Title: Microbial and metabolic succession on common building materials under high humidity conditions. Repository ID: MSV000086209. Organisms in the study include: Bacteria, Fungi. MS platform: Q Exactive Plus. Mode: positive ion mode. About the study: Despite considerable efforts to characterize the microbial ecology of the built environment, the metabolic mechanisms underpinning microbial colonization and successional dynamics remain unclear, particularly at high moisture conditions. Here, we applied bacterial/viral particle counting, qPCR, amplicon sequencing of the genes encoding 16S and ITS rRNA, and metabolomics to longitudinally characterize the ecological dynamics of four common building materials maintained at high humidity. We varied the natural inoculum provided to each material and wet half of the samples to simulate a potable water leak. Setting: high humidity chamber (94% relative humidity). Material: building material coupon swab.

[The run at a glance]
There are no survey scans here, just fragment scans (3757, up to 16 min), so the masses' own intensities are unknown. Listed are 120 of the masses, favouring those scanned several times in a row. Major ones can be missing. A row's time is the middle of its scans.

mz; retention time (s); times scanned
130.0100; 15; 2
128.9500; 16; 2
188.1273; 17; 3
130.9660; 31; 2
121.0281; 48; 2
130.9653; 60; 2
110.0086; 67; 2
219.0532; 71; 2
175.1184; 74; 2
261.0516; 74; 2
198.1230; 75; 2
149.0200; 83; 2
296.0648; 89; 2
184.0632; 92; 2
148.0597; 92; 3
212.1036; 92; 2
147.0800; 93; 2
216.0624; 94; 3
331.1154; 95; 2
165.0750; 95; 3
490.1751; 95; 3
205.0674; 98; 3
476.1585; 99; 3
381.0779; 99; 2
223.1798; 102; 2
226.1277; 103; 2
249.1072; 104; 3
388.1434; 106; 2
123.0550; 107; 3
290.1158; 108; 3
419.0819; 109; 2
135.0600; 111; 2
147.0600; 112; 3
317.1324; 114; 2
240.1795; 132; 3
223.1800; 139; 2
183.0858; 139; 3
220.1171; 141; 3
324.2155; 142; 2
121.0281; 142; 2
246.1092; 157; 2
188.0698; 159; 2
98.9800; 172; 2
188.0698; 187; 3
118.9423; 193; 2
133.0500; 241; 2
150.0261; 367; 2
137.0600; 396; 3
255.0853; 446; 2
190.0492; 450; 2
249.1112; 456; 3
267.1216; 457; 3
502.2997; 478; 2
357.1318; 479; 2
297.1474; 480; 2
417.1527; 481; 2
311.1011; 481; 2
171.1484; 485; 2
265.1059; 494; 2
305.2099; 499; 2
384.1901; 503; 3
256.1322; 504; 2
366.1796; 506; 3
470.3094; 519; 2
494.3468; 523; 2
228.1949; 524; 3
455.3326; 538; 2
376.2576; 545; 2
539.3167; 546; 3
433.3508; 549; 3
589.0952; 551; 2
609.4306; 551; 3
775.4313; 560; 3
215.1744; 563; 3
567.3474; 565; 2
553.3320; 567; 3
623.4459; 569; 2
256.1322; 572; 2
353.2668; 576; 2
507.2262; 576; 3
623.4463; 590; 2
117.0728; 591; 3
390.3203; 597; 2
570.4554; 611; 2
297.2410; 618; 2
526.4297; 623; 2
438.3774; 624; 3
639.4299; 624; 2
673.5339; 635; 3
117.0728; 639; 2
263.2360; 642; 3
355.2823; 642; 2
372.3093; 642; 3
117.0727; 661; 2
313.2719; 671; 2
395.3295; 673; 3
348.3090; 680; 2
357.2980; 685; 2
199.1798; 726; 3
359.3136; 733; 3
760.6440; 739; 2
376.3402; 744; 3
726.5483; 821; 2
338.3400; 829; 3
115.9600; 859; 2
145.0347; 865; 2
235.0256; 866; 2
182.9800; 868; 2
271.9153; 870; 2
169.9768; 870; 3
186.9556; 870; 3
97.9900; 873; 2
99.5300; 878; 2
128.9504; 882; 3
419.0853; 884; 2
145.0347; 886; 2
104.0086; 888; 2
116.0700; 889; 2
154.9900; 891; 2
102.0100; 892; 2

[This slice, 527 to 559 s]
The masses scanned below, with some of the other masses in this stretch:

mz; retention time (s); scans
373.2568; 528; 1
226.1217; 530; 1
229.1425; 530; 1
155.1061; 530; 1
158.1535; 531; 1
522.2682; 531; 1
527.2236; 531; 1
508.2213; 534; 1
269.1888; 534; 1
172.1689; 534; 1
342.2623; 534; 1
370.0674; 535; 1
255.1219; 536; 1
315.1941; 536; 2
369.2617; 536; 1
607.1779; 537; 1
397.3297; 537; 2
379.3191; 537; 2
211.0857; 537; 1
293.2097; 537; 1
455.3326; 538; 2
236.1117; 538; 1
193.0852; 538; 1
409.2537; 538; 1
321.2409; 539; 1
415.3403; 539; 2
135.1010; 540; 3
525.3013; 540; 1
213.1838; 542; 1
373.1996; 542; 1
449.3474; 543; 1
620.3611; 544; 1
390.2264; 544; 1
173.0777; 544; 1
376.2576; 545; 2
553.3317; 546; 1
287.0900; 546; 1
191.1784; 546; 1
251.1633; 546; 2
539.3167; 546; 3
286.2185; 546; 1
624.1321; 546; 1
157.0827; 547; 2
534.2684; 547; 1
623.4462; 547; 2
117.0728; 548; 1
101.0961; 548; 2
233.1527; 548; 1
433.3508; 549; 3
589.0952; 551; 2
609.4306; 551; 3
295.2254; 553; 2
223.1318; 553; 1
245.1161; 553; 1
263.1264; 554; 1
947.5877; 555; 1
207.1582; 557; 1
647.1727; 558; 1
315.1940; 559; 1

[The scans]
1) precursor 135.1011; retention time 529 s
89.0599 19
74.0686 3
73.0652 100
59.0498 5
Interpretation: Ion formula C6H15O3+; adduct and structure open. Confidence 1.00. Class: Organooxygen compounds.
Fragment ions: 89.0599: C4H9O2+; 73.0652: C4H9O+; 59.0498: C3H7O+

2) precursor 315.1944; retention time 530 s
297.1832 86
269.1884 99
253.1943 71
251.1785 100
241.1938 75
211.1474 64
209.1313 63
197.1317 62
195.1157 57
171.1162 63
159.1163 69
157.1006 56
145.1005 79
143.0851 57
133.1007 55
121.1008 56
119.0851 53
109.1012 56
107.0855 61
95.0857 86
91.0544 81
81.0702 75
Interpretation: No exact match. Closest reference: a known compound, CC1(C(=O)O)CCCC2(C)C1CCC13CC(CCC21)C1(CO)OC31 ([M+H-H2O]+ 317.2111), shifted by -2.0157 (-H2). (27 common, 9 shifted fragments) Ion formula C20H27O3+. The formula is firmer than the structure.
Fragment ions: 297.1832: C20H25O2+; 269.1884: C19H25O+; 253.1943: C19H25+; 251.1785: C19H23+; 241.1938: C18H25+; 211.1474: C16H19+; 209.1313: C16H17+; 197.1317: C15H17+; 195.1157: C15H15+; 171.1162: C13H15+; 159.1163: C12H15+; 157.1006: C12H13+; 145.1005: C11H13+; 143.0851: C11H11+; 133.1007: C10H13+; 121.1008: C9H13+; 119.0851: C9H11+; 109.1012: C8H13+; 107.0855: C8H11+; 95.0857: C7H11+; 91.0544: C7H7+; 81.0702: C6H9+

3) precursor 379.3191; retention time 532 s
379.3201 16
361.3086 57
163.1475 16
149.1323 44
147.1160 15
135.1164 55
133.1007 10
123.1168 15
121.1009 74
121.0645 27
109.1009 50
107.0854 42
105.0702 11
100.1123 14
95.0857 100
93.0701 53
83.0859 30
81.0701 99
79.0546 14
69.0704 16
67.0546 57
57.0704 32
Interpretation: Ion formula C24H43O3+; adduct and structure open. Confidence 0.98.
Fragment ions: 379.3201: C24H43O3+ (precursor); 361.3086: C24H41O2+; 163.1475: C12H19+; 149.1323: C11H17+; 147.1160: C11H15+; 135.1164: C10H15+; 133.1007: C10H13+; 123.1168: C9H15+; 121.1009: C9H13+; 121.0645: C8H9O+; 109.1009: C8H13+; 107.0854: C8H11+; 105.0702: C8H9+; 95.0857: C7H11+; 93.0701: C7H9+; 83.0859: C6H11+; 81.0701: C6H9+; 79.0546: C6H7+; 69.0704: C5H9+; 67.0546: C5H7+; 57.0704: C4H9+

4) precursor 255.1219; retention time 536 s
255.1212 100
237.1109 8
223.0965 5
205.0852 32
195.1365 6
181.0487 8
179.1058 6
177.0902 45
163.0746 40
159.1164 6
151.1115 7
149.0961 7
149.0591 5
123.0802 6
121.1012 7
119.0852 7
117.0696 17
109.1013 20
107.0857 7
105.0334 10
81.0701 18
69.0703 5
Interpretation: Ion C13H19O5+, likely [M+H]+ of C13H18O5; structure open. Confidence 0.93.
Fragment ions: 255.1212: C13H19O5+ (precursor); 237.1109: C13H17O4+; 223.0965: C12H15O4+; 205.0852: C12H13O3+; 181.0487: C9H9O4+; 179.1058: C11H15O2+; 177.0902: C11H13O2+; 163.0746: C10H11O2+; 159.1164: C12H15+; 151.1115: C10H15O+; 149.0961: C10H13O+; 149.0591: C9H9O2+; 123.0802: C8H11O+; 121.1012: C9H13+; 119.0852: C9H11+; 117.0696: C9H9+; 109.1013: C8H13+; 107.0857: C8H11+; 105.0334: C7H5O+; 81.0701: C6H9+; 69.0703: C5H9+

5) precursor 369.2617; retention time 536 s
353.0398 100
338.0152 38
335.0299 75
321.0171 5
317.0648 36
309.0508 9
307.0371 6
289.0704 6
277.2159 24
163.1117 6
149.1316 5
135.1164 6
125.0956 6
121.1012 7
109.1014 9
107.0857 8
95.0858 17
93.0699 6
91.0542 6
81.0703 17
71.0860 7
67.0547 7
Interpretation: Tentative composition C21H37O5+. Much of the strong signal is not assigned to this ion.

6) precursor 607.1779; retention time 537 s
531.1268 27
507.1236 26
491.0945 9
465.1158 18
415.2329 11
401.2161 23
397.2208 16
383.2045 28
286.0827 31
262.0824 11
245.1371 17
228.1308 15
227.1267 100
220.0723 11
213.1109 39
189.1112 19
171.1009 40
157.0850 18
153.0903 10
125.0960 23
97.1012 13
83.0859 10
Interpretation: Ion formula C32H31O12+; adduct and structure open. Confidence 0.97. Class: Naphthopyrans.
Fragment ions: 531.1268: C29H23O10+; 491.0945: C26H19O10+; 465.1158: C25H21O9+; 286.0827: C16H14O5+•; 262.0824: C14H14O5+•; 245.1371: C12H21O5+; 227.1267: C12H19O4+; 220.0723: C12H12O4+•; 213.1109: C11H17O4+; 189.1112: C9H17O4+; 171.1009: C9H15O3+; 157.0850: C8H13O3+; 153.0903: C9H13O2+; 125.0960: C8H13O+; 97.1012: C7H13+; 83.0859: C6H11+

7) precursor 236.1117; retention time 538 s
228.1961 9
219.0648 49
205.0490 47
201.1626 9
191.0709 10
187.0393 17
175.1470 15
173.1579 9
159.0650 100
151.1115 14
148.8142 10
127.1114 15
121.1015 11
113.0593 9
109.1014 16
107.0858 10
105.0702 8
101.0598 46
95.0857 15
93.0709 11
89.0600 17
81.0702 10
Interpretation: Ion formula C9H18NO6+; adduct and structure open. Confidence 0.93.
Fragment ions: 159.0650: C7H11O4+; 127.1114: C8H15O+; 113.0593: C6H9O2+; 109.1014: C8H13+; 107.0858: C8H11+; 105.0702: C8H9+; 101.0598: C5H9O2+; 95.0857: C7H11+; 89.0600: C4H9O2+; 81.0702: C6H9+
Structure candidates for C9H14O6 [M+NH4]+, most likely first: 0.39 triacetin, CC(=O)OCC(COC(C)=O)OC(C)=O; 0.61 other

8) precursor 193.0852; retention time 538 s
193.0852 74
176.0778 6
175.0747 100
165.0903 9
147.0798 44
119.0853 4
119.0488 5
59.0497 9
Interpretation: Ion C11H13O3+, likely [M+H]+ of C11H12O3; structure open. Confidence 0.97.
Fragment ions: 193.0852: C11H13O3+ (precursor); 175.0747: C11H11O2+; 165.0903: C10H13O2+; 147.0798: C10H11O+; 119.0488: C8H7O+; 59.0497: C3H7O+
Structure candidates for C11H12O3 [M+H]+, most likely first: 0.13 5-Methylmellein, Cc1ccc(O)c2c1CC(C)OC2=O; 0.13 8-methoxy-3-methyl-3,4-dihydro-1H-2-benzopyran-1-one, COc1cccc2c1C(=O)OC(C)C2; 0.05 8-hydroxy-3,7-dimethyl-3,4-dihydroisochromen-1-one, Cc1ccc2c(c1O)C(=O)OC(C)C2; 0.05 8-hydroxy-3,6-dimethyl-3,4-dihydroisochromen-1-one, Cc1cc(O)c2c(c1)CC(C)OC2=O; 0.64 other

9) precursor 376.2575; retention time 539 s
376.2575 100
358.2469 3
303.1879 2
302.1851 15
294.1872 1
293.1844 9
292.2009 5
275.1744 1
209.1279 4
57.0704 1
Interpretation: Ion formula C21H34N3O3+; adduct and structure open. Confidence 0.93. Class: Benzene and substituted derivatives.
Fragment ions: 376.2575: C21H34N3O3+ (precursor); 358.2469: C21H32N3O2+; 302.1851: C17H24N3O2+; 293.1844: C16H25N2O3+; 292.2009: C16H26N3O2+; 275.1744: C16H23N2O2+; 209.1279: C11H17N2O2+; 57.0704: C4H9+

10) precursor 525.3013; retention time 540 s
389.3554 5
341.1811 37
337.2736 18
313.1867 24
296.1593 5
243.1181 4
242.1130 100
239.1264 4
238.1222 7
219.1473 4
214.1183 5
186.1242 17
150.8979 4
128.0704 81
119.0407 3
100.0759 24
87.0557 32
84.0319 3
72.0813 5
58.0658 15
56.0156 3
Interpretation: Tentative composition C24H41N6O7+. Confidence 0.59.
Fragment ions: 341.1811: C15H25N4O5+; 313.1867: C14H25N4O4+; 296.1593: C14H22N3O4+; 242.1130: C10H16N3O4+; 238.1222: C16H16NO+; 214.1183: C9H16N3O3+; 186.1242: C8H16N3O2+; 128.0704: C6H10NO2+; 100.0759: C5H10NO+; 87.0557: C3H7N2O+; 72.0813: C4H10N+; 58.0658: C3H8N+

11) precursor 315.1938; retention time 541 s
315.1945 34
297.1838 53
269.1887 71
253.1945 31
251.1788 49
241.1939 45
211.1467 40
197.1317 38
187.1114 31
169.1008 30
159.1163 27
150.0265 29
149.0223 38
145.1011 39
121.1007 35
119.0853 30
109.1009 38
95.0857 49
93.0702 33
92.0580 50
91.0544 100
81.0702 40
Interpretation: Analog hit: a known compound | CC1(C(=O)O)CCCC2(C)C1CCC13CC(CCC21)C1(CO)OC31 | [M+H-H2O]+ | delta -2.0157 | -H2. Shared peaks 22, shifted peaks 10. That gives C20H27O3+. The formula is firmer than the structure.
Fragment ions: 315.1945: C20H27O3+ (precursor); 297.1838: C20H25O2+; 269.1887: C19H25O+; 253.1945: C19H25+; 251.1788: C19H23+; 241.1939: C18H25+; 211.1467: C16H19+; 197.1317: C15H17+; 187.1114: C13H15O+; 169.1008: C13H13+; 159.1163: C12H15+; 145.1011: C11H13+; 121.1007: C9H13+; 119.0853: C9H11+; 109.1009: C8H13+; 95.0857: C7H11+; 93.0702: C7H9+; 91.0544: C7H7+; 81.0702: C6H9+

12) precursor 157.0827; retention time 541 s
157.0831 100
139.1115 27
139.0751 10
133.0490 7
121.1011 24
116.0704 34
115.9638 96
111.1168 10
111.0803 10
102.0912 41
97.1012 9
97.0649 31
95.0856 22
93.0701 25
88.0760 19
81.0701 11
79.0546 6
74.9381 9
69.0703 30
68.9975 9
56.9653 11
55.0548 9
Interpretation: Tentative composition C6H14NaO3+. This ion alone may not settle the call. Much of the strong signal is not assigned to this ion.

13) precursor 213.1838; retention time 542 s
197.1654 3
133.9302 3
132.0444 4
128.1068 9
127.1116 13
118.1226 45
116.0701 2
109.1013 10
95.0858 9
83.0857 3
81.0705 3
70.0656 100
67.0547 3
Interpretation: By mass alone: 127.1116 C8H15O+, 109.1013 C8H13+, 95.0858 C7H11+.

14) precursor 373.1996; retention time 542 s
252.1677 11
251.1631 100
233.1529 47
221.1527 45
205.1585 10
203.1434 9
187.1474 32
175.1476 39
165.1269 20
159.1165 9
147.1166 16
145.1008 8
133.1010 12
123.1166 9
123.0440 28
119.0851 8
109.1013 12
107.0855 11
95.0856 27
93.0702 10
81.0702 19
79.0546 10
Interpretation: Ion C22H29O5+, likely [M+H]+ of C22H28O5; structure open. Confidence 0.96.
Fragment ions: 251.1631: C15H23O3+; 233.1529: C15H21O2+; 221.1527: C14H21O2+; 205.1585: C14H21O+; 203.1434: C14H19O+; 187.1474: C14H19+; 175.1476: C13H19+; 165.1269: C11H17O+; 159.1165: C12H15+; 147.1166: C11H15+; 145.1008: C11H13+; 133.1010: C10H13+; 123.1166: C9H15+; 123.0440: C7H7O2+; 119.0851: C9H11+; 109.1013: C8H13+; 107.0855: C8H11+; 95.0856: C7H11+; 93.0702: C7H9+; 81.0702: C6H9+; 79.0546: C6H7+

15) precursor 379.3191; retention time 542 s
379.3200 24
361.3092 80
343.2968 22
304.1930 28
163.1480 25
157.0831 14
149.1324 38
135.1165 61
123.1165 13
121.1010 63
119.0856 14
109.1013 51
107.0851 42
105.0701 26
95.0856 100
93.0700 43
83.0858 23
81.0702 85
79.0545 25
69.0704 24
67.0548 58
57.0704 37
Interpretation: Level 3: related to FA 20:2, with +C4H6O (+70.0419 Da). (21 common, 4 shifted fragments) So [M+H]+ of C24H42O3. Treat the relationship as a lead only.
Fragment ions: 379.3200: C24H43O3+ (precursor); 361.3092: C24H41O2+; 163.1480: C12H19+; 149.1324: C11H17+; 135.1165: C10H15+; 123.1165: C9H15+; 121.1010: C9H13+; 119.0856: C9H11+; 109.1013: C8H13+; 107.0851: C8H11+; 105.0701: C8H9+; 95.0856: C7H11+; 93.0700: C7H9+; 83.0858: C6H11+; 81.0702: C6H9+; 79.0545: C6H7+; 67.0548: C5H7+

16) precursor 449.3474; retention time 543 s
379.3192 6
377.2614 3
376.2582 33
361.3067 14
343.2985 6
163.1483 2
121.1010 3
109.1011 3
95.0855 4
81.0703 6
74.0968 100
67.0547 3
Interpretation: By mass alone: 81.0703 C6H9+, 74.0968 C4H12N+. Tentative formulas, best first: C25H45N4O3+ 0.33.

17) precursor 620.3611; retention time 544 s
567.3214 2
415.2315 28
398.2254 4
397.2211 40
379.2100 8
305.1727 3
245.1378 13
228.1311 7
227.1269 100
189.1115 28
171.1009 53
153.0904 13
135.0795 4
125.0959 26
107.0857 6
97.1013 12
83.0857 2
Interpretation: Tentative composition C30H54NO12+.
Fragment ions: 415.2315: C21H35O8+; 397.2211: C21H33O7+; 245.1378: C12H21O5+; 227.1269: C12H19O4+; 189.1115: C9H17O4+; 171.1009: C9H15O3+; 153.0904: C9H13O2+; 125.0959: C8H13O+; 107.0857: C8H11+; 97.1013: C7H13+

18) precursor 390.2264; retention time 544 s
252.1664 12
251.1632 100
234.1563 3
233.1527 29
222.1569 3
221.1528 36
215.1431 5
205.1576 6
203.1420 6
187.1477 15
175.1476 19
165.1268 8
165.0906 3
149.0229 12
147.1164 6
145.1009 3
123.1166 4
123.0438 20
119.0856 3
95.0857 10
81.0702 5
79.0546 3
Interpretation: Comes out with scan 14, and together they fit one molecule, C22H28O5, as [M+H]+ there and [M+NH4]+ here. So this ion is probably C22H32NO5+.
Fragment ions: 251.1632: C15H23O3+; 233.1527: C15H21O2+; 221.1528: C14H21O2+; 215.1431: C15H19O+; 205.1576: C14H21O+; 203.1420: C14H19O+; 187.1477: C14H19+; 175.1476: C13H19+; 165.1268: C11H17O+; 149.0229: C8H5O3+; 147.1164: C11H15+; 123.0438: C7H7O2+; 95.0857: C7H11+; 81.0702: C6H9+

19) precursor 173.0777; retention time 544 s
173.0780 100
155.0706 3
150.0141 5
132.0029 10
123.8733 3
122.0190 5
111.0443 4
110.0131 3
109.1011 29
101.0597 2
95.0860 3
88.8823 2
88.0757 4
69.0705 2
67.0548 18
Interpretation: Tentative composition C6H14NaO4+. This scan alone may not settle the call.

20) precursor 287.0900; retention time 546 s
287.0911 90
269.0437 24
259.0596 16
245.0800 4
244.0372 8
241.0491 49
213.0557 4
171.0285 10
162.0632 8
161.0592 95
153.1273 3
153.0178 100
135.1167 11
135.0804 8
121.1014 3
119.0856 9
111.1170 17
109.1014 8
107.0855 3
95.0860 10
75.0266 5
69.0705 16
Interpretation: Likely isosakuranetin, COc1ccc(C2CC(=O)c3c(O)cc(O)cc3O2)cc1 (C16H14O5, [M+H]+). Confidence 0.78.
Fragment ions: 287.0911: C16H15O5+ (precursor); 259.0596: C14H11O5+; 241.0491: C14H9O4+; 171.0285: C7H7O5+; 161.0592: C10H9O2+; 153.0178: C7H5O4+; 135.0804: C9H11O+; 119.0856: C9H11+; 69.0705: C5H9+
Structure candidates for C16H14O5 [M+H]+, most likely first: 0.78 isosakuranetin, COc1ccc(C2CC(=O)c3c(O)cc(O)cc3O2)cc1; 0.22 other

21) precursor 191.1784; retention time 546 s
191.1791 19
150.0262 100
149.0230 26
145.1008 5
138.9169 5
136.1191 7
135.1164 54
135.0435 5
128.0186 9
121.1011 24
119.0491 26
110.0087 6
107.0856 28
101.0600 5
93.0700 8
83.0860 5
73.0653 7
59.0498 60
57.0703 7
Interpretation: Tentative composition C14H23+. This scan alone may not settle the call. Much of the strong signal is not assigned to this ion.

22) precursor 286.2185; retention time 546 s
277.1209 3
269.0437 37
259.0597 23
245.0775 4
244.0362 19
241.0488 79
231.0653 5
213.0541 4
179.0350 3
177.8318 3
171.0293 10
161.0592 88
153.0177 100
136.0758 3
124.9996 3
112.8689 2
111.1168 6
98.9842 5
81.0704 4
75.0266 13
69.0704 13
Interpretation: By mass alone: 111.1168 C8H15+, 69.0704 C5H9+.

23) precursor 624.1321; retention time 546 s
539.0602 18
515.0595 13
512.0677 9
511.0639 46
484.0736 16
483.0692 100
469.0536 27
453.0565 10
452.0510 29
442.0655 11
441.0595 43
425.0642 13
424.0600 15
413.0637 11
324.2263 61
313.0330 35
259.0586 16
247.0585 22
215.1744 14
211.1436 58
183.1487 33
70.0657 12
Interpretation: Tentatively Xanthoepocin 130120, COC12OC1(C13OC1(OC)C(=O)c1cc4cc(C)oc(=O)c4c(O)c1C3O)C(O)c1c(cc3cc(C)oc(=O)c3c1O)C2=O (C30H22O14, [M+NH4]+). Confidence 0.66. Class: Naphthopyrans.
Fragment ions: 539.0602: C29H15O11+; 515.0595: C27H15O11+; 511.0639: C28H15O10+; 483.0692: C27H15O9+; 441.0595: C25H13O8+; 425.0642: C25H13O7+; 413.0637: C24H13O7+; 313.0330: C16H9O7+; 259.0586: C14H11O5+; 247.0585: C13H11O5+
Structure candidates for C30H22O14 [M+NH4]+, most likely first: 0.66 Xanthoepocin 130120, COC12OC1(C13OC1(OC)C(=O)c1cc4cc(C)oc(=O)c4c(O)c1C3O)C(O)c1c(cc3cc(C)oc(=O)c3c1O)C2=O; 0.34 other

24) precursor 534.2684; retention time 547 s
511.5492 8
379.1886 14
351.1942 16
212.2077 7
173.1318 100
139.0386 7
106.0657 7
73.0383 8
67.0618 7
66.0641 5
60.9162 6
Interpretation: Tentative composition C28H40NO9+. This scan alone may not settle the call. Confidence 0.86.
Fragment ions: 351.1942: C23H27O3+; 173.1318: C13H17+; 139.0386: C7H7O3+

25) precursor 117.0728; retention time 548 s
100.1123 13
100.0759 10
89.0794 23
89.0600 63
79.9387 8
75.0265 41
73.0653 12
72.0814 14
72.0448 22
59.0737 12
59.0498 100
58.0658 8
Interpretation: Precursor loses CO to 89.0794, C3H6 to 75.0265.

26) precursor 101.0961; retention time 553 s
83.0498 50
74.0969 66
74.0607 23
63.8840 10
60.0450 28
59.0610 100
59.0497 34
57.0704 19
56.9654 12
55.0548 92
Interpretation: Ion C6H13O+, likely [M+H]+ of C6H12O; structure open.

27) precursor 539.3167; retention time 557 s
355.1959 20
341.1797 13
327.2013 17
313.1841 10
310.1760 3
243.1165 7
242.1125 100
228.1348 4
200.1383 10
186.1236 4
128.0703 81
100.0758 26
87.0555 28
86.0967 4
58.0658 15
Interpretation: By mass alone: 100.0758 C5H10NO+, 87.0555 C3H7N2O+, 58.0658 C3H8N+. Tentative formulas, best first: C25H43N6O7+ 0.12.

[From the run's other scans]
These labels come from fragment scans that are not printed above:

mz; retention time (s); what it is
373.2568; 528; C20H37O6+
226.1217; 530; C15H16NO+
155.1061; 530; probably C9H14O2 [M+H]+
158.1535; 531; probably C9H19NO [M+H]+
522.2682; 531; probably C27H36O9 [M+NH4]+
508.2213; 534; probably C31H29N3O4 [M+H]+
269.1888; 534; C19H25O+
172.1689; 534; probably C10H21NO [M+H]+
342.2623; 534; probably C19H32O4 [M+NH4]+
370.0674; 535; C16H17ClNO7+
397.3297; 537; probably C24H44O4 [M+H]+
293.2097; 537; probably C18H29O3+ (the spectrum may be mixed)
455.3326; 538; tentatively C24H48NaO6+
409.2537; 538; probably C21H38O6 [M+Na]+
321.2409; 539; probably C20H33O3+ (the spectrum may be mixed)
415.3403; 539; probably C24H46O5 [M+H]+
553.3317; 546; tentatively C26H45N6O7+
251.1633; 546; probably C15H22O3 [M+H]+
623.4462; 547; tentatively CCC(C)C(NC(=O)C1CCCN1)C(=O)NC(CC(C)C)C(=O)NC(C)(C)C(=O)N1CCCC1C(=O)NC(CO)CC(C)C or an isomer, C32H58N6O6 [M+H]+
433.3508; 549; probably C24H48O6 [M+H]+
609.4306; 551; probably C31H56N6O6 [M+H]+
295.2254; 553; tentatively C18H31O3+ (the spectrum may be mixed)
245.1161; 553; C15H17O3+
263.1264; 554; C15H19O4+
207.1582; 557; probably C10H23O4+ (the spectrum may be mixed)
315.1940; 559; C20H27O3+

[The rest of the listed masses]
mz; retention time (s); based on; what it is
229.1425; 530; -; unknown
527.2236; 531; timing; probably [M+Na]+ of the molecule that gives 522.2682 (C27H36O9)
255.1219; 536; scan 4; probably C13H18O5 [M+H]+
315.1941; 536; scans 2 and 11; C20H27O3+
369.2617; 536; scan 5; tentatively C21H37O5+ (the spectrum may be mixed)
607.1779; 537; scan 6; C32H31O12+
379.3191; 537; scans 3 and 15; probably C24H42O3 [M+H]+
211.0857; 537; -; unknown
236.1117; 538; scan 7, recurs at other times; C9H18NO6+ (perhaps background, or a peak's tail)
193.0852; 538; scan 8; probably C11H12O3 [M+H]+
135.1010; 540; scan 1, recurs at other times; C6H15O3+ (perhaps background, or a peak's tail)
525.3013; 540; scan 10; tentatively C24H41N6O7+
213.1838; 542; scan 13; unknown
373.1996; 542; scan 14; probably C22H28O5 [M+H]+
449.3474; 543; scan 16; unknown
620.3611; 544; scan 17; tentatively C30H54NO12+
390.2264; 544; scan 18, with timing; probably [M+NH4]+ of the molecule that gives 373.1996 (C22H28O5)
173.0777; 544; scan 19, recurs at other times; tentatively C6H14NaO4+ (perhaps background, or a peak's tail)
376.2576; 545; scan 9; C21H34N3O3+
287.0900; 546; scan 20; likely isosakuranetin, C16H14O5 [M+H]+
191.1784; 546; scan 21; tentatively C14H23+ (the spectrum may be mixed)
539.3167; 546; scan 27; unknown
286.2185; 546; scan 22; unknown
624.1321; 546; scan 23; tentatively Xanthoepocin 130120, C30H22O14 [M+NH4]+
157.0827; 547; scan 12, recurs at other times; tentatively C6H14NaO3+ (the spectrum may be mixed) (perhaps background, or a peak's tail)
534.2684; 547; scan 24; tentatively C28H40NO9+
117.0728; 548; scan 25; unknown
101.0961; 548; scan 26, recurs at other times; probably C6H12O [M+H]+ (perhaps background, or a peak's tail)
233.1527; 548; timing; probably [M+H-H2O]+ of the molecule that gives 251.1633 (C15H22O3)
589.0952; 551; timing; probably [M+H-H2O]+ of the molecule that gives 624.1321 (tentatively Xanthoepocin 130120)
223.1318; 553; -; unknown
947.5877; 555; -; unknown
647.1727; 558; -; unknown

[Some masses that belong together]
- At 531 s, 2 masses probably come from one molecule, C27H36O9: 522.2682 [M+NH4]+ and 527.2236 [M+Na]+.
- At 542 s, 2 masses probably come from one molecule, C22H28O5: 373.1996 [M+H]+ and 390.2264 [M+NH4]+.
- At 546 s, 2 masses probably come from one molecule, C15H22O3: 251.1633 [M+H]+ and 233.1527 [M+H-H2O]+.
- At 546 s, 2 masses probably come from one molecule, tentatively Xanthoepocin 130120 (C30H22O14): 624.1321 [M+NH4]+ and 589.0952 [M+H-H2O]+.